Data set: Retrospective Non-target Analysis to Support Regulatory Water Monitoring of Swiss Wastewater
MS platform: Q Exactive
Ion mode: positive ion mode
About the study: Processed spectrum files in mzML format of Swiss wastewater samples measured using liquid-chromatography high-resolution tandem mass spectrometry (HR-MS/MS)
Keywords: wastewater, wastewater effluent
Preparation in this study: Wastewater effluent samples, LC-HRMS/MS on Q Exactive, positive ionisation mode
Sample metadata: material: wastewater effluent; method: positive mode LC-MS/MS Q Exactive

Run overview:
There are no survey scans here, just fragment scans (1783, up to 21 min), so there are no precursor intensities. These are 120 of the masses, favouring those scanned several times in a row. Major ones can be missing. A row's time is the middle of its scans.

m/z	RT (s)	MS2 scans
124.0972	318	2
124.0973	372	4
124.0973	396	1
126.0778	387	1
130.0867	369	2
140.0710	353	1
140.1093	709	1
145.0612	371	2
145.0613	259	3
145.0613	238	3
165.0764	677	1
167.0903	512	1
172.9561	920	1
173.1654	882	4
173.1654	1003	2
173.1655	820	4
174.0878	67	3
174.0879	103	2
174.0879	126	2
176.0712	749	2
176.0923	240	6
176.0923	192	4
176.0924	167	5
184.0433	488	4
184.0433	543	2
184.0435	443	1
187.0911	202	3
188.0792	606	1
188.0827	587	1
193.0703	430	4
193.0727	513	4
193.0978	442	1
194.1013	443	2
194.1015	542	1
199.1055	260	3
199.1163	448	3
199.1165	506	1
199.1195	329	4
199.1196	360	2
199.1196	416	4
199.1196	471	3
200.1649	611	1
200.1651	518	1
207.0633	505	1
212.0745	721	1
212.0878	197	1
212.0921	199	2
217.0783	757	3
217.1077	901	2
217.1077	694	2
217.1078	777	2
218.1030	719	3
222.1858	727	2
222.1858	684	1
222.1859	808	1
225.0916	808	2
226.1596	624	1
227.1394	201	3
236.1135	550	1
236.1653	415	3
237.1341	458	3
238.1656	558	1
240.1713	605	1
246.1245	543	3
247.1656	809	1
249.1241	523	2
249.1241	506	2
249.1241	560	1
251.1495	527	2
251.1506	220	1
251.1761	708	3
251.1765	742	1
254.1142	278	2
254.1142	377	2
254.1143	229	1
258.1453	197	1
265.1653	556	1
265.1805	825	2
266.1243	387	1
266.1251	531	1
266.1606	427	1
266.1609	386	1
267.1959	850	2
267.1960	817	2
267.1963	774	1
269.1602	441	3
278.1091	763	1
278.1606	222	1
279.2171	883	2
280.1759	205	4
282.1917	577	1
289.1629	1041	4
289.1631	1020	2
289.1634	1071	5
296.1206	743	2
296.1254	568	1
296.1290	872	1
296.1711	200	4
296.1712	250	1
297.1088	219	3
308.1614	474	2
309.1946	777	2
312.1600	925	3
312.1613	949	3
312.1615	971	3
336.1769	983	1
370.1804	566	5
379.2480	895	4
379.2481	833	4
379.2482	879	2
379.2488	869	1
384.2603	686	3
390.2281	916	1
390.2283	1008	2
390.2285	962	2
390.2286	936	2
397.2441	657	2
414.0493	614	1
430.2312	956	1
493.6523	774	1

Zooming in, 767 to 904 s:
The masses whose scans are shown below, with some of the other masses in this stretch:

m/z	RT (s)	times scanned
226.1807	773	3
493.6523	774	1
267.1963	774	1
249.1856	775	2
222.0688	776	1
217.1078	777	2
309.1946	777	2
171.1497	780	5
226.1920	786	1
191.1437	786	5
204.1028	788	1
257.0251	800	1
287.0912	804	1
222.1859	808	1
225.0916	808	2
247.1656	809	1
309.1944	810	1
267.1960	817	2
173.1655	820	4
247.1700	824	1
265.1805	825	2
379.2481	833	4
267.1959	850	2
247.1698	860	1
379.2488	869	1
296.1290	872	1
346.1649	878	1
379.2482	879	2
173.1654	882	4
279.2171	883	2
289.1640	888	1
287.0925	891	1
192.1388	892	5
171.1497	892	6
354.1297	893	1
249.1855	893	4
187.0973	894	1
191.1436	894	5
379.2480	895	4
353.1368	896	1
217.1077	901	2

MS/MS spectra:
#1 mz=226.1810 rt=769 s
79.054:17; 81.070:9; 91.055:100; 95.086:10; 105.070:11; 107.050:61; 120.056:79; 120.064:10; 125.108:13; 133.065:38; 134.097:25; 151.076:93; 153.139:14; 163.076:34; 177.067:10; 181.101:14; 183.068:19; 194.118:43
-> Best ion formula, uncertain: C13H24NO2+. The call may need more than this one scan.

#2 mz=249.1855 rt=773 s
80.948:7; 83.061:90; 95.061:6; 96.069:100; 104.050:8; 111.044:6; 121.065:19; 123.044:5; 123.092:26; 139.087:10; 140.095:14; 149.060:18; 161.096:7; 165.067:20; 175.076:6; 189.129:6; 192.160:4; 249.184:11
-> Best ion formula, uncertain: C16H25O2+. The call may need more than this one scan.

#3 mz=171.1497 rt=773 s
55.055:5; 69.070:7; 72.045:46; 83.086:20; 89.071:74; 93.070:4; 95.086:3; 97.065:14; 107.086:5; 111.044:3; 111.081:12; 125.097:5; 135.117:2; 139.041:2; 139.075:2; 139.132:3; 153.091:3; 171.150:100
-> Tentatively 3-Cyclohexyl-1,1-dimethylurea, CN(C)C(=O)NC1CCCCC1 (C9H18N2O, [M+H]+).
Possible structures for C9H18N2O [M+H]+ (probability):
3-Cyclohexyl-1,1-dimethylurea, CN(C)C(=O)NC1CCCCC1, p=62%
something else, p=38%

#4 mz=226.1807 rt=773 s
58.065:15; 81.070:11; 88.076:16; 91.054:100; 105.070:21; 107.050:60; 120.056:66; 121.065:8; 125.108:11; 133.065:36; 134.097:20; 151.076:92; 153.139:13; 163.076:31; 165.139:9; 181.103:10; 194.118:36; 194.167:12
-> Best ion formula, uncertain: C13H24NO2+. The call may need more than this one scan.

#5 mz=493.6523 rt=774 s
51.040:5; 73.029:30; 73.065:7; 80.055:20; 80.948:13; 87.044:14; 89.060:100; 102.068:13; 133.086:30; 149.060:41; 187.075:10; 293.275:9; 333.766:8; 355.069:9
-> Small ions: 133.086 C6H13O3+, 89.060 C4H9O2+, 87.044 C4H7O2+, 73.065 C4H9O+, 73.029 C3H5O2+.

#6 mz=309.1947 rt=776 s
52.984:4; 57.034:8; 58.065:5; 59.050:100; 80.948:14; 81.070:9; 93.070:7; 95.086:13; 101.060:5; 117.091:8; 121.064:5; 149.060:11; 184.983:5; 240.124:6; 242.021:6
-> Small ions: 117.091 C6H13O2+, 95.086 C7H11+, 81.070 C6H9+, 59.050 C3H7O+, 57.034 C3H5O+.

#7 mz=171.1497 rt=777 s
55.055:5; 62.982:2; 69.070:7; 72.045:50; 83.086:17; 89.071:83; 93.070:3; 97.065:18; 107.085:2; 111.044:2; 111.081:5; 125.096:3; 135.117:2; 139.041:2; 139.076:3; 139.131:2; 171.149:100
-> Tentatively 3-Cyclohexyl-1,1-dimethylurea, CN(C)C(=O)NC1CCCCC1 (C9H18N2O, [M+H]+).
Possible structures for C9H18N2O [M+H]+ (probability):
3-Cyclohexyl-1,1-dimethylurea, CN(C)C(=O)NC1CCCCC1, p=63%
something else, p=37%

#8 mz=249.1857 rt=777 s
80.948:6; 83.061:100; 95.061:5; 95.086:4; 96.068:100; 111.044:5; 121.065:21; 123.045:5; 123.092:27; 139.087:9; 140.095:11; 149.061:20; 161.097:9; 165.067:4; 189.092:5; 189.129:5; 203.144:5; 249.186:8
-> Best ion formula, uncertain: C16H25O2+. The call may need more than this one scan.

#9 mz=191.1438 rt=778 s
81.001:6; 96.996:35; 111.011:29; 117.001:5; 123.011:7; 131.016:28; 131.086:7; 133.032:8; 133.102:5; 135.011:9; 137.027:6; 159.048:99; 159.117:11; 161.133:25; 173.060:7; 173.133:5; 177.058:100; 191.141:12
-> Losses from the precursor: CH2O to 161.133, CH4O to 159.117. Best ion formula, uncertain: C13H19O+. Some main peaks are unassigned, so the spectrum may be mixed.

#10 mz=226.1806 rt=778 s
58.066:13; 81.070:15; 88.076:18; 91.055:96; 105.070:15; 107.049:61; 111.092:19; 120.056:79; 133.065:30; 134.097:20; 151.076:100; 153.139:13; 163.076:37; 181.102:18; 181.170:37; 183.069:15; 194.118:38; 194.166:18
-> Best ion formula, uncertain: C13H24NO2+. The call may need more than this one scan.

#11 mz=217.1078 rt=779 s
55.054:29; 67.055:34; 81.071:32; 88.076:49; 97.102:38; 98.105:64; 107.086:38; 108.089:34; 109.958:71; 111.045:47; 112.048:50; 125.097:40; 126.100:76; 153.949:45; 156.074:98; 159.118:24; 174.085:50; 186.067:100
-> Losses from the precursor: C6H10O5 to 55.054. Small ions: 125.097 C8H13O+, 111.045 C6H7O2+, 107.086 C8H11+, 97.102 C7H13+, 88.076 C4H10NO+.

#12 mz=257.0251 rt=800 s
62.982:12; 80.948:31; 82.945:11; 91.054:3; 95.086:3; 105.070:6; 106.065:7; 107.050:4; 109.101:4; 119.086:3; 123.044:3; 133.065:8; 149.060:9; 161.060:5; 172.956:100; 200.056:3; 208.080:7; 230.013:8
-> Unassigned.

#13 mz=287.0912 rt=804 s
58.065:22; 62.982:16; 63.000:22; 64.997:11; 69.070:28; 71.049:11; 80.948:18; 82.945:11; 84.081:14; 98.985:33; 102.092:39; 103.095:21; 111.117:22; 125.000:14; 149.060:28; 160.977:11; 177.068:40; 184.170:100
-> Small ions: 102.092 C5H12NO+, 84.081 C5H10N+, 71.049 C4H7O+, 69.070 C5H9+, 58.065 C3H8N+.

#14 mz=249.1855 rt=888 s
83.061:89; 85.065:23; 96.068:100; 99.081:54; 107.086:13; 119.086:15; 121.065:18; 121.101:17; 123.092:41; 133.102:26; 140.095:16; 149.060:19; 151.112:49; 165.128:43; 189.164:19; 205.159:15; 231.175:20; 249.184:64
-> Losses from the precursor: H2O to 231.175, C2H4O2 to 189.164. C16H25O2+; most likely C16H24O2 as [M+H]+. No structure assigned.

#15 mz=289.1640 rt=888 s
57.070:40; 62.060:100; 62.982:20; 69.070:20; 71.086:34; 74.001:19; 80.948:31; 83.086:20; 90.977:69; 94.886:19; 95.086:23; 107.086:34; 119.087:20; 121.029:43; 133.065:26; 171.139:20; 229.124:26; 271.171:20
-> Small ions: 133.065 C9H9O+, 107.086 C8H11+, 71.086 C5H11+, 62.060 C2H8NO+, 57.070 C4H9+.

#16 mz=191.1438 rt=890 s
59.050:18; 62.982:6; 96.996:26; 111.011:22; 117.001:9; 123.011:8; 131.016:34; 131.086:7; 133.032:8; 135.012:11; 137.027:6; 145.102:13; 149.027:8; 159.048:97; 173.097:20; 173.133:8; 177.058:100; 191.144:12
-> Losses from the precursor: C2H6O to 145.102. Best ion formula, uncertain: C13H19O+. Some main peaks are unassigned, so the spectrum may be mixed.

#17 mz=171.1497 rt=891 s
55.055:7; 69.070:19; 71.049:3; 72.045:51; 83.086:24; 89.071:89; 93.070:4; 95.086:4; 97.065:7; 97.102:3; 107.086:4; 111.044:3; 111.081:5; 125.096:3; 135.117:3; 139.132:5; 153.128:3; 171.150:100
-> Tentatively 3-Cyclohexyl-1,1-dimethylurea, CN(C)C(=O)NC1CCCCC1 (C9H18N2O, [M+H]+).
Possible structures for C9H18N2O [M+H]+ (probability):
3-Cyclohexyl-1,1-dimethylurea, CN(C)C(=O)NC1CCCCC1, p=60%
something else, p=40%

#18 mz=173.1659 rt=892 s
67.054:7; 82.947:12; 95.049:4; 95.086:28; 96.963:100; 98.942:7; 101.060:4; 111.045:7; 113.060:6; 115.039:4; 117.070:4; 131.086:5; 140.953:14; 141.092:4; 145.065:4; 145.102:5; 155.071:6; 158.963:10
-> C9H21N2O+; most likely C9H20N2O as [M+H]+. No structure assigned. Some main peaks are unassigned, so the spectrum may be mixed.

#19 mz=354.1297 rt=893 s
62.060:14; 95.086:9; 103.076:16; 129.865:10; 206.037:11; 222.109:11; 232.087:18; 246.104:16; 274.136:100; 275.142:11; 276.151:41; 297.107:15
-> Small ions: 103.076 C5H11O2+, 95.086 C7H11+, 62.060 C2H8NO+. Formula candidates: C16H21FN3O3S+ 0.88. If right, neutral C16H20FN3O3S, [M+H]+.

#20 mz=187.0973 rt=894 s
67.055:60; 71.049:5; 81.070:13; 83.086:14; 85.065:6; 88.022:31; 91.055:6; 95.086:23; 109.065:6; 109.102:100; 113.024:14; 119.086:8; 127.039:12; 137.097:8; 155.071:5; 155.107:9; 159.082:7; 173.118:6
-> C9H15O4+; most likely C9H14O4 as [M+H]+. No structure assigned.

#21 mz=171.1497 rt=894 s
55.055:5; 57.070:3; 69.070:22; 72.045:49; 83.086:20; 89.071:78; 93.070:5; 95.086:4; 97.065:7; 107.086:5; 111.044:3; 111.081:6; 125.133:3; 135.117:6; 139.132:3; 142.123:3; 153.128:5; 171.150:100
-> Tentatively 3-Cyclohexyl-1,1-dimethylurea, CN(C)C(=O)NC1CCCCC1 (C9H18N2O, [M+H]+).
Possible structures for C9H18N2O [M+H]+ (probability):
3-Cyclohexyl-1,1-dimethylurea, CN(C)C(=O)NC1CCCCC1, p=60%
something else, p=40%

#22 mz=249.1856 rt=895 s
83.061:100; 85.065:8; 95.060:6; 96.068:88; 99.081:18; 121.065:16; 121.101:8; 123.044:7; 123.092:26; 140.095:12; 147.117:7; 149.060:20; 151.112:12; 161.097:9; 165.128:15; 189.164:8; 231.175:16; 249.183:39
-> Losses from the precursor: H2O to 231.175. The ion is C16H25O2+. This scan alone may not settle the call.

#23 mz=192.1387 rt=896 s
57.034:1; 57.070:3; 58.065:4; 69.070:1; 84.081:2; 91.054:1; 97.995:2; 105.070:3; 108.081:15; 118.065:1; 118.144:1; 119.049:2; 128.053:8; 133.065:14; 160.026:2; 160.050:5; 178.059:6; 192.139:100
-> Losses from the precursor: C3H9N to 133.065. C12H18NO+; most likely C12H17NO as [M+H]+. No structure assigned.

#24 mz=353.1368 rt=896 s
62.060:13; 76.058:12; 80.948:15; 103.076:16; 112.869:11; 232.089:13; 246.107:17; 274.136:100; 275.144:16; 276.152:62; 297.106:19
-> Small ions: 103.076 C5H11O2+, 62.060 C2H8NO+.

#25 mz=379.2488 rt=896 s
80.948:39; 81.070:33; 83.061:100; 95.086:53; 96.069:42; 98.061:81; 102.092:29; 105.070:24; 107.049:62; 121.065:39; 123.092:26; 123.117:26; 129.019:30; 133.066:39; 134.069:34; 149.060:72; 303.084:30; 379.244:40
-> Best ion formula, uncertain: C22H35O5+. The call may need more than this one scan.

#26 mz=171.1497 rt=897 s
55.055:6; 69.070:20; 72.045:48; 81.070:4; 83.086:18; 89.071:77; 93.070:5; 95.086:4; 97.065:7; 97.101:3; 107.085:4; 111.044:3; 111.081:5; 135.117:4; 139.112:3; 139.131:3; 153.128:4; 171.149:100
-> Tentatively 3-Cyclohexyl-1,1-dimethylurea, CN(C)C(=O)NC1CCCCC1 (C9H18N2O, [M+H]+).
Possible structures for C9H18N2O [M+H]+ (probability):
3-Cyclohexyl-1,1-dimethylurea, CN(C)C(=O)NC1CCCCC1, p=60%
something else, p=40%

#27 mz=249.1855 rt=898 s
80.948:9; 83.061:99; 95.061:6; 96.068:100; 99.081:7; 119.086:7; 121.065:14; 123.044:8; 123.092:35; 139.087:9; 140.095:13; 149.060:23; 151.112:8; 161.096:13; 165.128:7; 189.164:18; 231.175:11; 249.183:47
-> Losses from the precursor: H2O to 231.175, C2H4O2 to 189.164. The ion is C16H25O2+. This scan alone may not settle the call.

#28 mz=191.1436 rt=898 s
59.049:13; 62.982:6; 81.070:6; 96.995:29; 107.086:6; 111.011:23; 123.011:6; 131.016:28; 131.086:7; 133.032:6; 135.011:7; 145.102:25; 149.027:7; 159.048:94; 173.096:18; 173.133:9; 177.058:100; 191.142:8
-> Losses from the precursor: C2H6O to 145.102. Best ion formula, uncertain: C13H19O+. Some main peaks are unassigned, so the spectrum may be mixed.

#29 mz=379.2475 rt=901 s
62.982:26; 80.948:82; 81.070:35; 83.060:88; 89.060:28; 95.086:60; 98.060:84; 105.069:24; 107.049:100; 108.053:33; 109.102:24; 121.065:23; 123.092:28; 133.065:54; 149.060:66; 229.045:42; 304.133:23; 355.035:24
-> Small ions: 107.049 C7H7O+, 98.060 C5H8NO+, 95.086 C7H11+, 83.060 C4H7N2+, 81.070 C6H9+.

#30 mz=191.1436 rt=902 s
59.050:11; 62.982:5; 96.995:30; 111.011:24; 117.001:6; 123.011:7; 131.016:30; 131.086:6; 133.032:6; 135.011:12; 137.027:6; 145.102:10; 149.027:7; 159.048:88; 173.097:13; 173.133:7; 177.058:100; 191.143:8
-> Losses from the precursor: C2H6O to 145.102. Best ion formula, uncertain: C13H19O+. Some main peaks are unassigned, so the spectrum may be mixed.

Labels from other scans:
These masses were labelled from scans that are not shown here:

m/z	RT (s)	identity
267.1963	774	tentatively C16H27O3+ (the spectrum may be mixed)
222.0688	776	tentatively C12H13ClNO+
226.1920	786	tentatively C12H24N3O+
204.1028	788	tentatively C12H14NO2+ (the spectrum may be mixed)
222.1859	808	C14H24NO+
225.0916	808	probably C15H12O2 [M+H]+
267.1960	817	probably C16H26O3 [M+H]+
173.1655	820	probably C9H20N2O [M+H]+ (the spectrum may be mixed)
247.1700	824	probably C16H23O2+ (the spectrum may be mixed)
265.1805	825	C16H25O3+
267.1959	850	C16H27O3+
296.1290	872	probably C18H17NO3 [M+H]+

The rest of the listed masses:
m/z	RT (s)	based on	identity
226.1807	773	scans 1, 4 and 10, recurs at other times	tentatively C13H24NO2+ (perhaps background, or a peak's tail)
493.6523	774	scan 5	no label
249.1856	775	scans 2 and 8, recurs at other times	tentatively C16H25O2+ (perhaps background, or a peak's tail)
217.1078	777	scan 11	no label
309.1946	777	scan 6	no label
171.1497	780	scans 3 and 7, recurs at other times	tentatively 3-Cyclohexyl-1,1-dimethylurea, C9H18N2O [M+H]+ (perhaps background, or a peak's tail)
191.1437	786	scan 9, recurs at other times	tentatively C13H19O+ (the spectrum may be mixed) (perhaps background, or a peak's tail)
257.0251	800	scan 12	no label
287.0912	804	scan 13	no label
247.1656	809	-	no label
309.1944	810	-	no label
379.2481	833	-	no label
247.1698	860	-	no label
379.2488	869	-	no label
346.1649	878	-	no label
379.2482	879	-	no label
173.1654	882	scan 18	probably C9H20N2O [M+H]+ (the spectrum may be mixed)
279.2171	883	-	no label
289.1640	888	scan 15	no label
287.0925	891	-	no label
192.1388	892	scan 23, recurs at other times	probably C12H17NO [M+H]+ (perhaps background, or a peak's tail)
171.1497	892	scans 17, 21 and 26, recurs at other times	tentatively 3-Cyclohexyl-1,1-dimethylurea, C9H18N2O [M+H]+ (perhaps background, or a peak's tail)
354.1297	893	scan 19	no label
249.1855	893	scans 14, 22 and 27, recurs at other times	probably C16H24O2 [M+H]+ (perhaps background, or a peak's tail)
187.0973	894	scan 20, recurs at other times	probably C9H14O4 [M+H]+ (perhaps background, or a peak's tail)
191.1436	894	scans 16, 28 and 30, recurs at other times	tentatively C13H19O+ (the spectrum may be mixed) (perhaps background, or a peak's tail)
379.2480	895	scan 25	tentatively C22H35O5+
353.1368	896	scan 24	no label
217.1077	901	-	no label